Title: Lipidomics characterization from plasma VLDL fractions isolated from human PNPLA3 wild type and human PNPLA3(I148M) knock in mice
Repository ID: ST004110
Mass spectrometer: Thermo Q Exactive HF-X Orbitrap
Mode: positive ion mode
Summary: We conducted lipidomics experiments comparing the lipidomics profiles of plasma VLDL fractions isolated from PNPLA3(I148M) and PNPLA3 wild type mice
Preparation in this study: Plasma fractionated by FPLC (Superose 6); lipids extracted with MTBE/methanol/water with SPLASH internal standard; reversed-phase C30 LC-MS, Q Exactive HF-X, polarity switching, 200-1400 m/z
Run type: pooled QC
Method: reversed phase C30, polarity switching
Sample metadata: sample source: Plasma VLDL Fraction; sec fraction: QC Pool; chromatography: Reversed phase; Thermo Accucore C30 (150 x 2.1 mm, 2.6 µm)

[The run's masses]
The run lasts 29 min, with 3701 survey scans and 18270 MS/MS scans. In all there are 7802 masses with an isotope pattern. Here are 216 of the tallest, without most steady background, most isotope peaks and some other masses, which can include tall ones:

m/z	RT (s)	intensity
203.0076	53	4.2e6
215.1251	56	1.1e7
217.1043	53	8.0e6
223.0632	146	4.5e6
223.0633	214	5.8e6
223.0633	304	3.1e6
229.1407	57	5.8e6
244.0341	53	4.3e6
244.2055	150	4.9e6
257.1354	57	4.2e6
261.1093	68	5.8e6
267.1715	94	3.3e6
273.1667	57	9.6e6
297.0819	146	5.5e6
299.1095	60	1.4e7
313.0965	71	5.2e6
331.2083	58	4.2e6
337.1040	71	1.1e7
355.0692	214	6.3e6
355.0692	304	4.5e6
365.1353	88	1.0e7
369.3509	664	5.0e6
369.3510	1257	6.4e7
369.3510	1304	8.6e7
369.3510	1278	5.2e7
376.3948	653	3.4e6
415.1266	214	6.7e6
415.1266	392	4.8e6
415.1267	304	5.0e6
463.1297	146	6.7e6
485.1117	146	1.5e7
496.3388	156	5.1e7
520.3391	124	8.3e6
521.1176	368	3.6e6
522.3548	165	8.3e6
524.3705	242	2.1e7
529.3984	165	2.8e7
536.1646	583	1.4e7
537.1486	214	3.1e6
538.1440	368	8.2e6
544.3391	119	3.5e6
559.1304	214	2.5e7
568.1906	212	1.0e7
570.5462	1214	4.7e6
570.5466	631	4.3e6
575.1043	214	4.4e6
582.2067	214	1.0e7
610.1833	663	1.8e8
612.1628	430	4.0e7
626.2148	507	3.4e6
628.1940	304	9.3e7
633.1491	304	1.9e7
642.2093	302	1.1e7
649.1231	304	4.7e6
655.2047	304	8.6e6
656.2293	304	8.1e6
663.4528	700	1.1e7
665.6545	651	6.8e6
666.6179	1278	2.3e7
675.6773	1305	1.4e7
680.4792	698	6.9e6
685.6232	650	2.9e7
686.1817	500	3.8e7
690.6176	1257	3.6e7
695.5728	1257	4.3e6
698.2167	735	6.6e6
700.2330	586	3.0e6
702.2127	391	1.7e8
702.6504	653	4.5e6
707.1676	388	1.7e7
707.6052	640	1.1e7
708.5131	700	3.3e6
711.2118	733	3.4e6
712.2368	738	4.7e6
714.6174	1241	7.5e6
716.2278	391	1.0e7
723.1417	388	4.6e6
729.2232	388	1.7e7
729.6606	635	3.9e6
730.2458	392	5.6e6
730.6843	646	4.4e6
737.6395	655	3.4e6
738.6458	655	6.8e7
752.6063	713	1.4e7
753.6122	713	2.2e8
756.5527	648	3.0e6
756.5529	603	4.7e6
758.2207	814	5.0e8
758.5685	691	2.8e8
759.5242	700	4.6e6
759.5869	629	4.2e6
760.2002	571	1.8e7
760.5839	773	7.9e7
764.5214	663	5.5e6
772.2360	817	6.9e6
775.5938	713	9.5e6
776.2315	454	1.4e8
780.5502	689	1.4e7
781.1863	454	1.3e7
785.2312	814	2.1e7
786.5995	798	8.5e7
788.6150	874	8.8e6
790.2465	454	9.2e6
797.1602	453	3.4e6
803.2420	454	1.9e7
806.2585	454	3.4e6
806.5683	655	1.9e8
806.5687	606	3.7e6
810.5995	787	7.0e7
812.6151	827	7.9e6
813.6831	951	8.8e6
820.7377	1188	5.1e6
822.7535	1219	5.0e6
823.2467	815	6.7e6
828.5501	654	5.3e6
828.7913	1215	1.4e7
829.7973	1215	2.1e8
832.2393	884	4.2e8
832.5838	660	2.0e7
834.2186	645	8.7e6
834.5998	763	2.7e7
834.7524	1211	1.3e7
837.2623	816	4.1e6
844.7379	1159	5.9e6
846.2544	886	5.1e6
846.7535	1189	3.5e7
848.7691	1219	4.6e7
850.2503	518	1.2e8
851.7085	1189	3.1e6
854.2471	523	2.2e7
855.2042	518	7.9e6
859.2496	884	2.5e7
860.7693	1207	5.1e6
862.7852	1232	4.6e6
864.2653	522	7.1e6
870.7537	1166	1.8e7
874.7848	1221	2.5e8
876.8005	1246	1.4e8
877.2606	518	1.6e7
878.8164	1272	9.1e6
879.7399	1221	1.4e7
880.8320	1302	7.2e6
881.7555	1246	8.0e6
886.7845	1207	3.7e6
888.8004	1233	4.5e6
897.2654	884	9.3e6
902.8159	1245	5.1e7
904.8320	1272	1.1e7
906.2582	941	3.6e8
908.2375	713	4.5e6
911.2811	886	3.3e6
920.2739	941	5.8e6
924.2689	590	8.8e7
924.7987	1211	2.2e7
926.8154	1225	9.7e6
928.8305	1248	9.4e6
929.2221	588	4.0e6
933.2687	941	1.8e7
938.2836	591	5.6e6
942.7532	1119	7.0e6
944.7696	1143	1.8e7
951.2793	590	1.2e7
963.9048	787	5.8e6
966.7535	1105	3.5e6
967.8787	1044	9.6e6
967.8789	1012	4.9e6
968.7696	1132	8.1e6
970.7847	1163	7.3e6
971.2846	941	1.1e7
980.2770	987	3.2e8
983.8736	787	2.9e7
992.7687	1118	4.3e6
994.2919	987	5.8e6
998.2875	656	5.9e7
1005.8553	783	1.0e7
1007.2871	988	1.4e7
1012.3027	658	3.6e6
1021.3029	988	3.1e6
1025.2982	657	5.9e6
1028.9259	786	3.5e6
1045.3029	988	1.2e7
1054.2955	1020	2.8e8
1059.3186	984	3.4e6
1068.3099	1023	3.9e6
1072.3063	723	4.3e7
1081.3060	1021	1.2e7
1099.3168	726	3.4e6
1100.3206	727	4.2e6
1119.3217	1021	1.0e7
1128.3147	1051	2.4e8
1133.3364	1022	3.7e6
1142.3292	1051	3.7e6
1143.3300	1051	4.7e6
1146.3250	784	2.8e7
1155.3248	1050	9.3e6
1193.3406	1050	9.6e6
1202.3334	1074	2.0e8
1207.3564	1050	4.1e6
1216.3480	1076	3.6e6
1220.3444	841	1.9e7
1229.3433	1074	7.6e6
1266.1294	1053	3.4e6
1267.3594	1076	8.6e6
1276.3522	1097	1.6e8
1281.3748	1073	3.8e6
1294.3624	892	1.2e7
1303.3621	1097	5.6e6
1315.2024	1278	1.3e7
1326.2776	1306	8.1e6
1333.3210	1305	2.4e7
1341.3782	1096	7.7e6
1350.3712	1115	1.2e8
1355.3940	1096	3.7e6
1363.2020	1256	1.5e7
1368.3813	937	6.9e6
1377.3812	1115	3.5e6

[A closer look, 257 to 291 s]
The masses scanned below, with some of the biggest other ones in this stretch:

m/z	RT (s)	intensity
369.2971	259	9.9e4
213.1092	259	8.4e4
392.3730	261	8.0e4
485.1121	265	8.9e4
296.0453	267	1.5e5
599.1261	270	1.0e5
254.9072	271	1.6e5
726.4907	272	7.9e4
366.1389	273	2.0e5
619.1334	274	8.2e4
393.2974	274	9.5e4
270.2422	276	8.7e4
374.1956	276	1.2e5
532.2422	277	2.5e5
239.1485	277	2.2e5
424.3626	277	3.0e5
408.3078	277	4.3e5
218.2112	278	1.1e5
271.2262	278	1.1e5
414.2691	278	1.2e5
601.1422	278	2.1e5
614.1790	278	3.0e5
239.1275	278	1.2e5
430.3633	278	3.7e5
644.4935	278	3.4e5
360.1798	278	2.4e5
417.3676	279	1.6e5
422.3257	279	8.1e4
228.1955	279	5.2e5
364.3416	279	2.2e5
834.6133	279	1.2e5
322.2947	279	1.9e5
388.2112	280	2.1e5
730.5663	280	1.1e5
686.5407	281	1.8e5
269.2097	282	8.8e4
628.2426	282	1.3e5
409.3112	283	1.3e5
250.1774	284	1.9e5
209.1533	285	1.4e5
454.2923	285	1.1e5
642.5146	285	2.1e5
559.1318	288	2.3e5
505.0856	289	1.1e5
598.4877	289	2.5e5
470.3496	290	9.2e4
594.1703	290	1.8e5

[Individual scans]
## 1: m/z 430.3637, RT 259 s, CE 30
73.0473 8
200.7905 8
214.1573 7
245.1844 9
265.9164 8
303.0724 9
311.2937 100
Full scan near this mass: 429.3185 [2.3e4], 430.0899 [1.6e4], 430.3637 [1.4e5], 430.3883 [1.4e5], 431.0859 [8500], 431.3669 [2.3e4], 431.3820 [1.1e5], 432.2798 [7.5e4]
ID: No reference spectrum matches. Ranked ion formulas (unconfirmed): C23H48N3O4+, score 0.12. The spectrum may be mixed.

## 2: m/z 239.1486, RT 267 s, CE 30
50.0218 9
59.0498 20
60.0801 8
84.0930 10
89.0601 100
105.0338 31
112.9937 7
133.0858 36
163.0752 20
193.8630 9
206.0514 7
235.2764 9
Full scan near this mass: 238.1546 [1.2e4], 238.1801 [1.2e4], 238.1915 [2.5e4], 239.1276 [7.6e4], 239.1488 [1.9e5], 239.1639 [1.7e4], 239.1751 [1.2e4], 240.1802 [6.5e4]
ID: Likely formula C10H22O6 ([M+H]+, ion C10H23O6+). Class: Organooxygen compounds.
Annotated peaks: 133.0858 C6H13O3+; 105.0338 C7H5O+; 89.0601 C4H9O2+; 59.0498 C3H7O+

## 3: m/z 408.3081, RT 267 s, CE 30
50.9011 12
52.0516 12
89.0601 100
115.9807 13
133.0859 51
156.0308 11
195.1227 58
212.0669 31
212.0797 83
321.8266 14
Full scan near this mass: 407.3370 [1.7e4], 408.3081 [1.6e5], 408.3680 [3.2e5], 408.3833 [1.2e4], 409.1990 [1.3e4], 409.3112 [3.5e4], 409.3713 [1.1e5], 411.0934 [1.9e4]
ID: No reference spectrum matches. No formula scored well. Low-mass fragments fit 133.0859 C6H13O3+, 89.0601 C4H9O2+. Commonly read as 133.0859 (polyethylene glycol unit), 89.0601 (polyethylene glycol unit), though other structures fit. The spectrum may be mixed.

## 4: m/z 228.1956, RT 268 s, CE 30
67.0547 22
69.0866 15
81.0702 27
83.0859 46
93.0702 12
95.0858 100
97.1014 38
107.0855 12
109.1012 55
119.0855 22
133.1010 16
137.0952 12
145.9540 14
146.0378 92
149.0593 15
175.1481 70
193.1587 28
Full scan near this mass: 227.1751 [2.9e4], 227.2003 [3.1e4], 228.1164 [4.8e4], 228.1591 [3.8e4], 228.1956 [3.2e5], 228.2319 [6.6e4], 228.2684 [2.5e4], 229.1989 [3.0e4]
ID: The ion is C13H26NO2+.
Annotated peaks: 193.1587 C13H21O+; 175.1481 C13H19+; 133.1010 C10H13+; 119.0855 C9H11+; 109.1012 C8H13+; 107.0855 C8H11+; 97.1014 C7H13+; 95.0858 C7H11+; 93.0702 C7H9+; 83.0859 C6H11+; 81.0702 C6H9+; 67.0547 C5H7+

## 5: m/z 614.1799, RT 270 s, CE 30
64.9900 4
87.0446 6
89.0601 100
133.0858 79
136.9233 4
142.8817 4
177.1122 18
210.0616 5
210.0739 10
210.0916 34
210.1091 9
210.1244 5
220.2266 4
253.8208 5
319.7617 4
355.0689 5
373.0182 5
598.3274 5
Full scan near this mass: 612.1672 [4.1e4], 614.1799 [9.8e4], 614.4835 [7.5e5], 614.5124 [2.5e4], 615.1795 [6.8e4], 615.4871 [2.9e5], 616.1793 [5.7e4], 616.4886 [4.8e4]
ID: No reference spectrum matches. Ranked ion formulas (unconfirmed): C29H32N3O10S+, score 0.23. Low-mass fragments fit 133.0858 C6H13O3+, 89.0601 C4H9O2+, 87.0446 C4H7O2+. Commonly read as 133.0858 (polyethylene glycol unit), 89.0601 (polyethylene glycol unit), though other structures fit. The spectrum may be mixed.

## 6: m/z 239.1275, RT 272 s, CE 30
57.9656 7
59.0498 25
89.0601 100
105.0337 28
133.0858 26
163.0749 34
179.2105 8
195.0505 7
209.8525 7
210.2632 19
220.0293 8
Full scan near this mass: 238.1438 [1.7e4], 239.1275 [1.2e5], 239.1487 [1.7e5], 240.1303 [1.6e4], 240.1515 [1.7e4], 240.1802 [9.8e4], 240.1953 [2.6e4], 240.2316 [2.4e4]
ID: Likely formula C13H18O4 ([M+H]+, ion C13H19O4+). Class: Benzene and substituted derivatives.
Annotated peaks: 163.0749 C10H11O2+; 133.0858 C6H13O3+; 105.0337 C7H5O+; 89.0601 C4H9O2+; 59.0498 C3H7O+

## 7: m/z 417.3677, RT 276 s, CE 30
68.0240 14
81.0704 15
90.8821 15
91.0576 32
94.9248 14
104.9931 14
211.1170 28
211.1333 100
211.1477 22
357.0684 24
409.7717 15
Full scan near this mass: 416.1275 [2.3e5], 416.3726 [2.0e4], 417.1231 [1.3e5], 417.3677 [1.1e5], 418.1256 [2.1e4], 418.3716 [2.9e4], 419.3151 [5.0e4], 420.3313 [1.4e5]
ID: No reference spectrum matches. No formula scored well. Low-mass fragments fit 81.0704 C6H9+, 68.0240 C2H2N3+. The spectrum may be mixed.

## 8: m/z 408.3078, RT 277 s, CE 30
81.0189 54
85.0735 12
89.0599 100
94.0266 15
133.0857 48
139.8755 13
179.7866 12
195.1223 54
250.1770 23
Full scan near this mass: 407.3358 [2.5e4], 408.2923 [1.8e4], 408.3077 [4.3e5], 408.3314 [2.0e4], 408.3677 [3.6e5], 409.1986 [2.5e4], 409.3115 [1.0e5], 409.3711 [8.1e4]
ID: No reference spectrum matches. No formula scored well. Low-mass fragments fit 133.0857 C6H13O3+, 89.0599 C4H9O2+. Commonly read as 133.0857 (polyethylene glycol unit), 89.0599 (polyethylene glycol unit), though other structures fit.

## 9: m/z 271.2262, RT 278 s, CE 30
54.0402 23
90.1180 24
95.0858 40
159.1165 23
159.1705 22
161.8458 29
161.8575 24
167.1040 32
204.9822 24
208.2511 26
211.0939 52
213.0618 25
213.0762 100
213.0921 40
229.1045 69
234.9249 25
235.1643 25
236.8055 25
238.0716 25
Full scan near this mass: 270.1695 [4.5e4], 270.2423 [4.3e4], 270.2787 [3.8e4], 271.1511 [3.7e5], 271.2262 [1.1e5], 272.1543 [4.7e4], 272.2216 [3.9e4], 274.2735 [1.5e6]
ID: Best ion formula, uncertain: C16H31O3+. This ion alone may not settle the call. The spectrum may be mixed.

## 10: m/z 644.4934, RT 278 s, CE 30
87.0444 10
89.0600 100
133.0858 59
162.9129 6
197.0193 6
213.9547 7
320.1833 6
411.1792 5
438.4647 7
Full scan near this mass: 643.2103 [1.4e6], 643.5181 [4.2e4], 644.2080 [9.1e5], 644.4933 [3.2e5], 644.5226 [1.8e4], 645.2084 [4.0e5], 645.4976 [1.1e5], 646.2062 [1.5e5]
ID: Likely formula C32H66O11 ([M+NH4]+, ion C32H70NO11+). The spectrum may be mixed.
Annotated peaks: 133.0858 C6H13O3+; 89.0600 C4H9O2+; 87.0444 C4H7O2+
Possible structures for C32H66O11 [M+NH4]+ (probability): 0.20 CCCCCCCCCCCCOCCOCCOCCOCCOCCOCCOCCOCCOCCOCCO; 0.06 CC(C)CC(C)CC(CC(C)C)OCCOCCOCCOCCOCCOCCOCCOCCOCCOCCO; 0.04 CCCCCCCCCCC(C)OCCOCCOCCOCCOCCOCCOCCOCCOCCOCCO (in silico); 0.70 other

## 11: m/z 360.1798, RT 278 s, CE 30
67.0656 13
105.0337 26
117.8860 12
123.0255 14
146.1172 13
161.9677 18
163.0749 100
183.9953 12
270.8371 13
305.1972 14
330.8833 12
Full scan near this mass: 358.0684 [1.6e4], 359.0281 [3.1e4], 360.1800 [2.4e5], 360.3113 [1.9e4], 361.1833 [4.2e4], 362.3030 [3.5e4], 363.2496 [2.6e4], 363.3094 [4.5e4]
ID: Best ion formula, uncertain: C20H26NO5+.
Annotated peaks: 163.0749 C10H11O2+; 146.1172 C7H16NO2+; 105.0337 C7H5O+
Possible structures for C20H22O5 [M+NH4]+ (probability): 0.23 Di(propylene glycol) dibenzoate, CC(COCC(C)OC(=O)c1ccccc1)OC(=O)c1ccccc1; 0.77 other

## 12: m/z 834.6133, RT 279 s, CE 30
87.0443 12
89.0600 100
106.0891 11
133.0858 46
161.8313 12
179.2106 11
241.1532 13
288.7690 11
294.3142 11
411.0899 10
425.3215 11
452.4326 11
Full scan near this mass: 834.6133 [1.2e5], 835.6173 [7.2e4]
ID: Likely formula C41H84O15 ([M+NH4]+, ion C41H88NO15+).
Annotated peaks: 425.3215 C32H41+; 133.0858 C6H13O3+; 89.0600 C4H9O2+; 87.0443 C4H7O2+
Possible structures for C41H84O15 [M+NH4]+ (probability): 0.37 CCCCCCCCCCCCCOCCOCCOCCOCCOCCOCCOCCOCCOCCOCCOCCOCCOCCOCCO; 0.63 other

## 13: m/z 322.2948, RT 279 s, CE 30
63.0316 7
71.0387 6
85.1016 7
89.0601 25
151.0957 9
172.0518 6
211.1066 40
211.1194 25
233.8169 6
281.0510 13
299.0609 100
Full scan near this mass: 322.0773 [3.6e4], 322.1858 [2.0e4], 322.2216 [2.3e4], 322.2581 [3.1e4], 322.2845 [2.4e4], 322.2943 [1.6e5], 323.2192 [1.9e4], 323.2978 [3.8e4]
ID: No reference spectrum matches. No formula scored well. Low-mass fragments fit 89.0601 C4H9O2+, 85.1016 C6H13+. Commonly read as 89.0601 (polyethylene glycol unit), though other structures fit.

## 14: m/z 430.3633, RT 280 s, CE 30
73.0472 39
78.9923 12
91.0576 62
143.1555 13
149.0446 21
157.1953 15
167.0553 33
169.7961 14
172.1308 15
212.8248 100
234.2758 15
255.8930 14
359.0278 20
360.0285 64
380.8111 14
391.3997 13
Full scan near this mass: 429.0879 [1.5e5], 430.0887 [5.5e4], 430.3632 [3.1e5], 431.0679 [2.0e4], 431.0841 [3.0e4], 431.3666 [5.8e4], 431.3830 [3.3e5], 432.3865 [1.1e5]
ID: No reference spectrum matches. No formula scored well. Low-mass fragments fit 157.1953 C11H25+, 149.0446 C5H9O5+.

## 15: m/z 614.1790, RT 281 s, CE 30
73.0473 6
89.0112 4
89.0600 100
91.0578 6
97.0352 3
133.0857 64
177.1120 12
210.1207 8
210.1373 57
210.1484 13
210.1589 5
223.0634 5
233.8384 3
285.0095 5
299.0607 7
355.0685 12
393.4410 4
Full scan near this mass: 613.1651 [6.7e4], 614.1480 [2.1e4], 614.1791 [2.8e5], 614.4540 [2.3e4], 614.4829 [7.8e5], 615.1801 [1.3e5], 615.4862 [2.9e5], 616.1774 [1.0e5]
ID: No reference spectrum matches. No formula scored well. Low-mass fragments fit 133.0857 C6H13O3+, 89.0600 C4H9O2+. Commonly read as 133.0857 (polyethylene glycol unit), 89.0600 (polyethylene glycol unit), though other structures fit. The spectrum may be mixed.

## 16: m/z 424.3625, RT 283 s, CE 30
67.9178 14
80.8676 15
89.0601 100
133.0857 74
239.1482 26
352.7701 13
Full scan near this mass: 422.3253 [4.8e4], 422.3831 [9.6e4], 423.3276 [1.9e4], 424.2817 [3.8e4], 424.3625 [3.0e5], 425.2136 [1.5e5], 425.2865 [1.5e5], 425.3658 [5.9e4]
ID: [M+NH4]+ of C22H46O6; probably Laureth-5, CCCCCCCCCCCCOCCOCCOCCOCCOCCO or a near isomer.
Annotated peaks: 239.1482 C10H23O6+
Possible structures for C22H46O6 [M+NH4]+ (probability): 0.34 Laureth-5, CCCCCCCCCCCCOCCOCCOCCOCCOCCO; 0.06 CCCCCCCCCCC(C)OCCOCCOCCOCCOCCO; 0.60 other

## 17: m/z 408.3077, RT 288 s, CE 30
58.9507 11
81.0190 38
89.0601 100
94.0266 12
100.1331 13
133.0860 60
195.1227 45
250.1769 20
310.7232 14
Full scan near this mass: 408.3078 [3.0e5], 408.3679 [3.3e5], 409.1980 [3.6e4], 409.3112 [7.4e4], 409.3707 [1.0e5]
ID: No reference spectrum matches. No formula scored well. Low-mass fragments fit 133.0860 C6H13O3+, 89.0601 C4H9O2+. Commonly read as 133.0860 (polyethylene glycol unit), 89.0601 (polyethylene glycol unit), though other structures fit. The spectrum may be mixed.

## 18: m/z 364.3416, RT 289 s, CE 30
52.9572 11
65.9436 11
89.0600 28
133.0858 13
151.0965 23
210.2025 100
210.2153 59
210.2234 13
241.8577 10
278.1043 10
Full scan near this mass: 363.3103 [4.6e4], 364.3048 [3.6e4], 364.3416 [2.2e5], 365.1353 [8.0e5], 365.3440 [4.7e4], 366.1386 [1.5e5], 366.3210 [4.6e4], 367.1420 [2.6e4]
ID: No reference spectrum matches. No formula scored well. Low-mass fragments fit 151.0965 C6H15O4+, 133.0858 C6H13O3+, 89.0600 C4H9O2+. Commonly read as 89.0600 (polyethylene glycol unit), though other structures fit.

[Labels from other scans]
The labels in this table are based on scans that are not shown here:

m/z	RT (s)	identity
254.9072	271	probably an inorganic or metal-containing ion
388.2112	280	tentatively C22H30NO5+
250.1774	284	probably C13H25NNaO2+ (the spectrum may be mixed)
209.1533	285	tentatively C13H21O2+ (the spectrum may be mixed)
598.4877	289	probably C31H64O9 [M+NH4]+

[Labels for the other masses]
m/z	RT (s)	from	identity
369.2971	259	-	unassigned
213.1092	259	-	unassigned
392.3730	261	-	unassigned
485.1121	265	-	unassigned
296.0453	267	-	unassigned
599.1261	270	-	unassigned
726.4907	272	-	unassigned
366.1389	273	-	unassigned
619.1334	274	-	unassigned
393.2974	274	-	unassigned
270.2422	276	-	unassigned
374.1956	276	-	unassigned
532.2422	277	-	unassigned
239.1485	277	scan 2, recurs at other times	probably C10H22O6 [M+H]+ (perhaps background, or a peak's tail)
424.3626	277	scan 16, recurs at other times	likely Laureth-5 or an isomer, C22H46O6 [M+NH4]+, usually a lab contaminant (perhaps background, or a peak's tail)
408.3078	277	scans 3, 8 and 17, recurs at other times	unassigned (perhaps background, or a peak's tail)
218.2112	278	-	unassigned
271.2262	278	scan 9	tentatively C16H31O3+ (the spectrum may be mixed)
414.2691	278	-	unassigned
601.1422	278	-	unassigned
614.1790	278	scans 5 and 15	unassigned
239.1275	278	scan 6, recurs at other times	probably C13H18O4 [M+H]+ (perhaps background, or a peak's tail)
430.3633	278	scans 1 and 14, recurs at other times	unassigned (perhaps background, or a peak's tail)
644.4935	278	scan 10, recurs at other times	probably C32H66O11 [M+NH4]+ (the spectrum may be mixed) (perhaps background, or a peak's tail)
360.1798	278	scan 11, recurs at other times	tentatively C20H26NO5+ (perhaps background, or a peak's tail)
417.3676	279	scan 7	unassigned
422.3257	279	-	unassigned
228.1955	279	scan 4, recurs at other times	C13H26NO2+ (perhaps background, or a peak's tail)
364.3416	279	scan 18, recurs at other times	unassigned (perhaps background, or a peak's tail)
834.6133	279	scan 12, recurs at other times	probably C41H84O15 [M+NH4]+ (perhaps background, or a peak's tail)
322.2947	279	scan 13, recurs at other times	unassigned (perhaps background, or a peak's tail)
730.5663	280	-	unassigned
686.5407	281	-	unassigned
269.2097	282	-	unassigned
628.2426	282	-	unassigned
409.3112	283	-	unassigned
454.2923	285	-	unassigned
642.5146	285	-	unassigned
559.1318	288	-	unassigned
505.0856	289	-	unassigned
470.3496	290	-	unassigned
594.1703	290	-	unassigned